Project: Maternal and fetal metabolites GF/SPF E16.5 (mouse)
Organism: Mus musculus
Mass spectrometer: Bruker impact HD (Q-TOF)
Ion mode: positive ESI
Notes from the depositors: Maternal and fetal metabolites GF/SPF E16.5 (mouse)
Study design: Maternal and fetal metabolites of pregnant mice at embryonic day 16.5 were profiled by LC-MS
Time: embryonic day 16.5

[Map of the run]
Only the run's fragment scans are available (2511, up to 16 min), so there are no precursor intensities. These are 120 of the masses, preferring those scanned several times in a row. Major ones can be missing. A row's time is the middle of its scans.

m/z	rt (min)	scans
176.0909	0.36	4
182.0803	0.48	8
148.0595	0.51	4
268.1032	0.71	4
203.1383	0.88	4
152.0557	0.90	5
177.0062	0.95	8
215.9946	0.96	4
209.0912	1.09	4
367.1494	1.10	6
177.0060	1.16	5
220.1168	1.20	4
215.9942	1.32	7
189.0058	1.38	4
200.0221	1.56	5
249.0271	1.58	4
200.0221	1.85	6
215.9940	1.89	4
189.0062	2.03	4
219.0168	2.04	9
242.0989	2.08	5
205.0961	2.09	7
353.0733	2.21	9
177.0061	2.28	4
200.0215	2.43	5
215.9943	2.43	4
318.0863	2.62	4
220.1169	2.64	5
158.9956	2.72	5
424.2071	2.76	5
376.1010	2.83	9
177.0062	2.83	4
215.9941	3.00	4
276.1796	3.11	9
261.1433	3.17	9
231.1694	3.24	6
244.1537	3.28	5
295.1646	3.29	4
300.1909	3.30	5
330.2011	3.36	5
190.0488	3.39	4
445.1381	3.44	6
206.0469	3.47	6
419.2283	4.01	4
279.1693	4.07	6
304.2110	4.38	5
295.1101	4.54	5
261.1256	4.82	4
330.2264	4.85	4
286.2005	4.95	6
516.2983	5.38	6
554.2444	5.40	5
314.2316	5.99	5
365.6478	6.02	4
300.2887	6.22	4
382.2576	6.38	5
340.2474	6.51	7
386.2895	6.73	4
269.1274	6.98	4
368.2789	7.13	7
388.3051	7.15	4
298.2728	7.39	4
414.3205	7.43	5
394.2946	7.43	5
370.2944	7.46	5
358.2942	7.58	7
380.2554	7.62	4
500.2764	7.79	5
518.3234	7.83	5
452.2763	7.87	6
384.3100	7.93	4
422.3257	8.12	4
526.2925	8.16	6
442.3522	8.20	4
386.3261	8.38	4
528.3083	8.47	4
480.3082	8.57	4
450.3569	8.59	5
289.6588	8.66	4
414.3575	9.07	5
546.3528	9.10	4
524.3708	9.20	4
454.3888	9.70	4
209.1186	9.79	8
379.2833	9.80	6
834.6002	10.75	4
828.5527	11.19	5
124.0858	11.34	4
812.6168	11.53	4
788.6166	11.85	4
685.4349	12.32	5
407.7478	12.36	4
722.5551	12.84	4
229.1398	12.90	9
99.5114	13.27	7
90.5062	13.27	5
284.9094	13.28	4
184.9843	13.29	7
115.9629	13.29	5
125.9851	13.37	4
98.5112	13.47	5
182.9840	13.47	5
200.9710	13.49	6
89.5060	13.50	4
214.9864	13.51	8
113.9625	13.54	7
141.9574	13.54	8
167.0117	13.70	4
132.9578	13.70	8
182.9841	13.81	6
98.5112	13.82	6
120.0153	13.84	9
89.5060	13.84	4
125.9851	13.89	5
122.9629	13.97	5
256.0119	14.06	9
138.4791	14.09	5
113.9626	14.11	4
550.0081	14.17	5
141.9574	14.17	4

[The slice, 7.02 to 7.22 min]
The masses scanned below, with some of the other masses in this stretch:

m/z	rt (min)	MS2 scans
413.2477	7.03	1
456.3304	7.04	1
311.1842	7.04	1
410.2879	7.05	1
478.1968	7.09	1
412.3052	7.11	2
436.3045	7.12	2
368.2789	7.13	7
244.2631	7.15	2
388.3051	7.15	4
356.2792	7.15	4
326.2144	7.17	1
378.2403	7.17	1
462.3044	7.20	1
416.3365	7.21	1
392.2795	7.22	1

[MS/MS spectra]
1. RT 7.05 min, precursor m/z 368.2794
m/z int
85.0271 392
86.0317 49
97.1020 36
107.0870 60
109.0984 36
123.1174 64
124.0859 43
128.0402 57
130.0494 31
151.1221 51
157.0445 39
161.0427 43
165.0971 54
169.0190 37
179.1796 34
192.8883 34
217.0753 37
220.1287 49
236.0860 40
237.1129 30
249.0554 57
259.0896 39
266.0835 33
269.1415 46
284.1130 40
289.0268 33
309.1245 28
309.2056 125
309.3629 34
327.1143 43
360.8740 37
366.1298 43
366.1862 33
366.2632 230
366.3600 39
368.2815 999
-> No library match. Ranked ion formulas (unconfirmed): C21H38NO4+ 0.26. Neutral losses: C3H9N to 309.2056. Fragments with one fitting formula: 151.1221 C9H15N2+, 130.0494 C5H8NO3+, 123.1174 C9H15+, 97.1020 C7H13+.

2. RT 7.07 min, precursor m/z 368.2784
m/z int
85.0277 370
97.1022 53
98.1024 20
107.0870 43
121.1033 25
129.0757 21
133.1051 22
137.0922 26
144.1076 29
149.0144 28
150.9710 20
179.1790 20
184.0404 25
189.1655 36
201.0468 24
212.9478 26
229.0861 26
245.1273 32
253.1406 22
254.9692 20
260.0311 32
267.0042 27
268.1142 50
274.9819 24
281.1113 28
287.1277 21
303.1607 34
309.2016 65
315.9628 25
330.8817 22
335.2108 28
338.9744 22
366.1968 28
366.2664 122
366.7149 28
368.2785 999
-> The ion is C21H38NO4+. Likely class: Fatty Acyls.
Assigned peaks:
  m/z 368.2785 precursor
  m/z 309.2016 C18H29O4+ (C3H9N lost)
  m/z 253.1406 C14H21O4+ (C7H17N lost)
  m/z 179.1790 C13H23+ (C8H15NO4 lost)
  m/z 85.0277 C4H5O2+

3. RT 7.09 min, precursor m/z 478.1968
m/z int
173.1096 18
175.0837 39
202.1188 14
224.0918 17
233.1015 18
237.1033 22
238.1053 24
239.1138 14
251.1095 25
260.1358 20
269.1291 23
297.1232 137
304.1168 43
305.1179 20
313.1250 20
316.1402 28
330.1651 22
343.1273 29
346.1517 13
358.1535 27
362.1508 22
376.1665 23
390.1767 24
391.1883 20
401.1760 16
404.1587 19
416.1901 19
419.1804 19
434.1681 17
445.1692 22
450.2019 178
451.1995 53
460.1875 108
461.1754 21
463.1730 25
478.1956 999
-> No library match. Ranked ion formulas (unconfirmed): C24H33NO7P+ 0.68; C26H28N3O6+ 0.26. The first would be C24H32NO7P as [M+H]+. If C24H33NO7P+: peaks explained: 460.1875 C24H31NO6P+, 450.2019 C23H33NO6P+, 434.1681 C22H29NO6P+, 404.1587 C21H27NO5P+, 376.1665 C20H27NO4P+, 362.1508 C19H25NO4P+, 358.1535 C20H25NO3P+, 343.1273 C16H24O6P+, 238.1053 C12H16NO4+, 224.0918 C11H14NO4+. Neutral losses: H2O to 460.1875, CO to 450.2019, C6H10O5 to 316.1402.

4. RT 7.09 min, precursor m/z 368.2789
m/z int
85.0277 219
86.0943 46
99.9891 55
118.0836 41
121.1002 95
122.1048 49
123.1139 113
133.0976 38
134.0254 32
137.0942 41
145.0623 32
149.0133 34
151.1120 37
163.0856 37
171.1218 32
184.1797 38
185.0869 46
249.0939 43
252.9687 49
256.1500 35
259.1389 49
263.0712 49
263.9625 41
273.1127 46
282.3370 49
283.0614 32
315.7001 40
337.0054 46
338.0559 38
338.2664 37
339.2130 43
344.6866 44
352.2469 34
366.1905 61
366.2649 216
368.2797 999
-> Best ion formula, uncertain: C21H38NO4+.

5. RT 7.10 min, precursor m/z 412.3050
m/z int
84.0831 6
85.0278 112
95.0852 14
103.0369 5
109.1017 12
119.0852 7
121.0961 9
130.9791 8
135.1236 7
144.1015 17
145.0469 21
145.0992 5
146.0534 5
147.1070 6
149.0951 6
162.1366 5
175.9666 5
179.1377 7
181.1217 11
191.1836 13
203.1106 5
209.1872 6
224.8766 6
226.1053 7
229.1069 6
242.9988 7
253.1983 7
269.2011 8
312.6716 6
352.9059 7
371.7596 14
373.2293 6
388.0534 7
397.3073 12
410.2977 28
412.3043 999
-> CAR 16:2;O, C23H41NO5, [M+H]+; acylcarnitine by its class-specific fragments.
Assigned peaks:
  m/z 412.3043 precursor
  m/z 229.1069 C11H17O5+ (C12H25N lost)
  m/z 226.1053 C11H16NO4+ (C12H26O lost)
  m/z 209.1872 C14H25O+
  m/z 181.1217 C11H17O2+
  m/z 149.0951 C10H13O+
  m/z 145.0992 C11H13+
  m/z 144.1015 C7H14NO2+
  m/z 119.0852 C9H11+
  m/z 109.1017 C8H13+
  m/z 103.0369 C4H7O3+
  m/z 95.0852 C7H11+
  m/z 85.0278 C4H5O2+

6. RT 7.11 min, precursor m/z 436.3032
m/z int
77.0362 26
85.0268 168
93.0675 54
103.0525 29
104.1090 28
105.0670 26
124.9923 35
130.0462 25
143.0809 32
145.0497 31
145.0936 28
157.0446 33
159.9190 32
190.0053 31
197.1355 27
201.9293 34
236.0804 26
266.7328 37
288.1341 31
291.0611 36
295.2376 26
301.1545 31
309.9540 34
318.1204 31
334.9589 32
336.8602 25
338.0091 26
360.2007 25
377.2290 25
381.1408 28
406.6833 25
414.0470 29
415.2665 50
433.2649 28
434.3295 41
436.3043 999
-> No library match. No formula scored well. Neutral losses: C3H9N to 377.2290.

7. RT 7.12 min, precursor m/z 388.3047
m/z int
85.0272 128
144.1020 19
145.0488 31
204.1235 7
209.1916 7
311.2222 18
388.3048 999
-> acylcarnitine; CAR 14:0;O; C21H41NO5; [M+H]+.
Assigned peaks:
  m/z 388.3048 precursor
  m/z 311.2222 C18H31O4+
  m/z 204.1235 C9H18NO4+ (C12H24O lost)
  m/z 145.0488 C6H9O4+
  m/z 144.1020 C7H14NO2+
  m/z 85.0272 C4H5O2+

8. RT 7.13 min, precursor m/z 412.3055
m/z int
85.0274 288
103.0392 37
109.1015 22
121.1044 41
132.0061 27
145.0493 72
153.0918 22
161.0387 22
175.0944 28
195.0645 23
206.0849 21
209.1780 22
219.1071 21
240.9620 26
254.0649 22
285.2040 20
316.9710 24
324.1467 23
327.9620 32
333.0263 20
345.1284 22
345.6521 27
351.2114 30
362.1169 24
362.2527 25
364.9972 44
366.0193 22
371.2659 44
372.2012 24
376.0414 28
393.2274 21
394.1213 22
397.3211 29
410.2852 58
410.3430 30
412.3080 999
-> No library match. Ranked ion formulas (unconfirmed): C23H42NO5+ 0.28. Fragments with one fitting formula: 109.1015 C8H13+.

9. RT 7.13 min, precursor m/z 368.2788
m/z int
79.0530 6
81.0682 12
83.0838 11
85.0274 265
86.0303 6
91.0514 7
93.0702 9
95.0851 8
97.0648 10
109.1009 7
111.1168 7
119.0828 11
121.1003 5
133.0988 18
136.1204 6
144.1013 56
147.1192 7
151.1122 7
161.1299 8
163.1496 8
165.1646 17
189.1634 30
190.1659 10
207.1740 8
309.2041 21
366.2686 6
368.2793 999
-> Fragments are those of a acylcarnitine. Mass fits CAR 14:2, C21H37NO4, as [M+H]+.
Assigned peaks:
  m/z 368.2793 precursor
  m/z 309.2041 C18H29O4+ (C3H9N lost)
  m/z 189.1634 C14H21+ (C7H17NO4 lost)
  m/z 144.1013 C7H14NO2+
  m/z 133.0988 C10H13+
  m/z 85.0274 C4H5O2+
  m/z 83.0838 C6H11+
  m/z 81.0682 C6H9+

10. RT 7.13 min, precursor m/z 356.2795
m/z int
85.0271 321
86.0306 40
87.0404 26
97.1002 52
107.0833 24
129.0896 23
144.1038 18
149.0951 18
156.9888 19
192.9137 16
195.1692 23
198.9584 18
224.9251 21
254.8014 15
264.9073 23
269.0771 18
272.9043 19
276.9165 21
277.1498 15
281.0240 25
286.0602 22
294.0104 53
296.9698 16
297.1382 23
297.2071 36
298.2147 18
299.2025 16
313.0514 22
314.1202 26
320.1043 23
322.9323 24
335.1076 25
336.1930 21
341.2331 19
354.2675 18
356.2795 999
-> The ion is C20H38NO4+.
Assigned peaks:
  m/z 356.2795 precursor
  m/z 149.0951 C10H13O+
  m/z 129.0896 C7H13O2+
  m/z 97.1002 C7H13+
  m/z 85.0271 C4H5O2+

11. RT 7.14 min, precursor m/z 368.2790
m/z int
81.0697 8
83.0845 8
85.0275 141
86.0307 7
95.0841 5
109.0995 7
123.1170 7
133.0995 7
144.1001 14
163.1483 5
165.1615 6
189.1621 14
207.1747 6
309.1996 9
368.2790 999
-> The ion is C21H38NO4+.
Assigned peaks:
  m/z 368.2790 precursor
  m/z 207.1747 C14H23O+ (C7H15NO3 lost)
  m/z 189.1621 C14H21+ (C7H17NO4 lost)
  m/z 165.1615 C12H21+
  m/z 144.1001 C7H14NO2+
  m/z 133.0995 C10H13+
  m/z 123.1170 C9H15+
  m/z 109.0995 C8H13+
  m/z 85.0275 C4H5O2+
  m/z 83.0845 C6H11+
  m/z 81.0697 C6H9+

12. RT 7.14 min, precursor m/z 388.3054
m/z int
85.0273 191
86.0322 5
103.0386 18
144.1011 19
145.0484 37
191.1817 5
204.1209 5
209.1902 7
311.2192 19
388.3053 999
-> CAR 14:0;O, C21H41NO5, [M+H]+; acylcarnitine by its class-specific fragments.
Assigned peaks:
  m/z 388.3053 precursor
  m/z 311.2192 C18H31O4+
  m/z 145.0484 C6H9O4+
  m/z 144.1011 C7H14NO2+
  m/z 103.0386 C4H7O3+
  m/z 85.0273 C4H5O2+

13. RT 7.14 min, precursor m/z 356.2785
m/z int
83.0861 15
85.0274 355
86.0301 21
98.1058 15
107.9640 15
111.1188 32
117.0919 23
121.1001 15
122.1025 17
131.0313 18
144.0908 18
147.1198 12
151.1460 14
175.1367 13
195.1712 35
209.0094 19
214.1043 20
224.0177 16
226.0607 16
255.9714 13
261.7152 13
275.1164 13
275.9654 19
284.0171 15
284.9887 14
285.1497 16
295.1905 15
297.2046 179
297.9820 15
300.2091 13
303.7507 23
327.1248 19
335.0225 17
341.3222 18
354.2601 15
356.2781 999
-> The ion is C20H38NO4+. Likely class: Fatty Acyls.
Assigned peaks:
  m/z 356.2781 precursor
  m/z 297.2046 C17H29O4+ (C3H9N lost)
  m/z 214.1043 C10H16NO4+ (C10H22 lost)
  m/z 195.1712 C13H23O+ (C7H15NO3 lost)
  m/z 121.1001 C9H13+
  m/z 85.0274 C4H5O2+
  m/z 83.0861 C6H11+

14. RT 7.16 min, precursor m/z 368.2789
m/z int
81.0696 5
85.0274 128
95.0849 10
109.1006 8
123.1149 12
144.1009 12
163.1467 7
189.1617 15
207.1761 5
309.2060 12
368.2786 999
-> Level 3: CAR 14:2 | C21H37NO4 | [M+H]+.
Assigned peaks:
  m/z 368.2786 precursor
  m/z 309.2060 C18H29O4+ (C3H9N lost)
  m/z 189.1617 C14H21+ (C7H17NO4 lost)
  m/z 163.1467 C12H19+
  m/z 144.1009 C7H14NO2+
  m/z 123.1149 C9H15+
  m/z 109.1006 C8H13+
  m/z 95.0849 C7H11+
  m/z 85.0274 C4H5O2+
  m/z 81.0696 C6H9+

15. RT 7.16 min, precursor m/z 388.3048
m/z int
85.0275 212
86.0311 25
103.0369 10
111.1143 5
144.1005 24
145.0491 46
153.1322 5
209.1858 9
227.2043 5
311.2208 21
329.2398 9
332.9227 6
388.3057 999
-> acylcarnitine; CAR 14:0;O; C21H41NO5; [M+H]+.
Assigned peaks:
  m/z 388.3057 precursor
  m/z 311.2208 C18H31O4+
  m/z 145.0491 C6H9O4+
  m/z 144.1005 C7H14NO2+
  m/z 103.0369 C4H7O3+
  m/z 85.0275 C4H5O2+

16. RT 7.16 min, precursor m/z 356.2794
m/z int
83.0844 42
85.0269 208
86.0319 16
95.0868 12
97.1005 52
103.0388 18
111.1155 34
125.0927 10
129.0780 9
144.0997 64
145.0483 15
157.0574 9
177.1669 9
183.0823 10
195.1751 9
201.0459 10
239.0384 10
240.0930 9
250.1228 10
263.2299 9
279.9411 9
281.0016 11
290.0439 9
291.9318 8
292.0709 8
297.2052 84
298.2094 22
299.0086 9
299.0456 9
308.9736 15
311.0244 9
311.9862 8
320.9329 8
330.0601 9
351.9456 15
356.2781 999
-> Fragments are those of a acylcarnitine. Mass fits CAR 13:1, C20H37NO4, as [M+H]+.
Assigned peaks:
  m/z 356.2781 precursor
  m/z 297.2052 C17H29O4+ (C3H9N lost)
  m/z 145.0483 C6H9O4+
  m/z 144.0997 C7H14NO2+
  m/z 111.1155 C8H15+
  m/z 103.0388 C4H7O3+
  m/z 97.1005 C7H13+
  m/z 85.0269 C4H5O2+
  m/z 83.0844 C6H11+

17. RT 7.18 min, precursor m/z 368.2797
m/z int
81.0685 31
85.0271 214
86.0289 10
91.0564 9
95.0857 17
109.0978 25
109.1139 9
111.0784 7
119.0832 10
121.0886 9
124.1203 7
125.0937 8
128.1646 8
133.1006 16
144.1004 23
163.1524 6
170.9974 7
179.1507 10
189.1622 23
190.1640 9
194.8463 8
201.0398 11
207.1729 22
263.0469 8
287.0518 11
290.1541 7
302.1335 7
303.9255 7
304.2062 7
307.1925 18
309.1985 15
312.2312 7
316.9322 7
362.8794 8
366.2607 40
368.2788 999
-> Best ion formula, uncertain: C21H38NO4+.
Assigned peaks:
  m/z 368.2788 precursor
  m/z 207.1729 C14H23O+ (C7H15NO3 lost)
  m/z 189.1622 C14H21+ (C7H17NO4 lost)
  m/z 144.1004 C7H14NO2+
  m/z 133.1006 C10H13+
  m/z 95.0857 C7H11+
  m/z 85.0271 C4H5O2+
  m/z 81.0685 C6H9+

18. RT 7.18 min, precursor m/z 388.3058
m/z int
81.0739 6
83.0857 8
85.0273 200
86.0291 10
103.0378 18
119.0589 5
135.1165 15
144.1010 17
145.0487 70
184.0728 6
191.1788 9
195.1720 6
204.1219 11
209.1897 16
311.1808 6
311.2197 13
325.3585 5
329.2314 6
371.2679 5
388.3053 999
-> Level 3: CAR 14:0;O | C21H41NO5 | [M+H]+.
Assigned peaks:
  m/z 388.3053 precursor
  m/z 311.2197 C18H31O4+
  m/z 209.1897 C14H25O+ (C7H17NO4 lost)
  m/z 204.1219 C9H18NO4+ (C12H24O lost)
  m/z 191.1788 C14H23+
  m/z 145.0487 C6H9O4+
  m/z 144.1010 C7H14NO2+
  m/z 135.1165 C10H15+
  m/z 103.0378 C4H7O3+
  m/z 85.0273 C4H5O2+

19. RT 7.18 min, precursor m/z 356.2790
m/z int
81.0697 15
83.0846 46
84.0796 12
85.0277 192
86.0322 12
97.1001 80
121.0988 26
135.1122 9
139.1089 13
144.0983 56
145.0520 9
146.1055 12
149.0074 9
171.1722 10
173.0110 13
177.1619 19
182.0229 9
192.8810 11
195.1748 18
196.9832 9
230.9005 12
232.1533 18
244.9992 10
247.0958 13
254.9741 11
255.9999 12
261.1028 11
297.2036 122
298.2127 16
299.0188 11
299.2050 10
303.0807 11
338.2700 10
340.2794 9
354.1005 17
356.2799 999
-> The ion is C20H38NO4+.
Assigned peaks:
  m/z 356.2799 precursor
  m/z 297.2036 C17H29O4+ (C3H9N lost)
  m/z 232.1533 C11H22NO4+ (C9H16 lost)
  m/z 195.1748 C13H23O+ (C7H15NO3 lost)
  m/z 177.1619 C13H21+ (C7H17NO4 lost)
  m/z 171.1722 C11H23O+ (C9H15NO3 lost)
  m/z 97.1001 C7H13+
  m/z 85.0277 C4H5O2+
  m/z 84.0796 C5H10N+
  m/z 83.0846 C6H11+
  m/z 81.0697 C6H9+

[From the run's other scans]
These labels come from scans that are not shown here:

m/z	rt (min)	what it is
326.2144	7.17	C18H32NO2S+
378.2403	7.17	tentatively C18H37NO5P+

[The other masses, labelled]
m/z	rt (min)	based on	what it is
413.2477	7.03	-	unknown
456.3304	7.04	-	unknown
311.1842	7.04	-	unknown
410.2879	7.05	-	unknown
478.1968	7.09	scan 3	unknown
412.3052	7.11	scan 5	CAR 16:2;O, C23H41NO5 [M+H]+
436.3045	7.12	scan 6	unknown
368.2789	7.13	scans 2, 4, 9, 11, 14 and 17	CAR 14:2, C21H37NO4 [M+H]+
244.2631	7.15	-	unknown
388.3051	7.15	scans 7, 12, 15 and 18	CAR 14:0;O, C21H41NO5 [M+H]+
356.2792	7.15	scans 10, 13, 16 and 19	CAR 13:1, C20H37NO4 [M+H]+
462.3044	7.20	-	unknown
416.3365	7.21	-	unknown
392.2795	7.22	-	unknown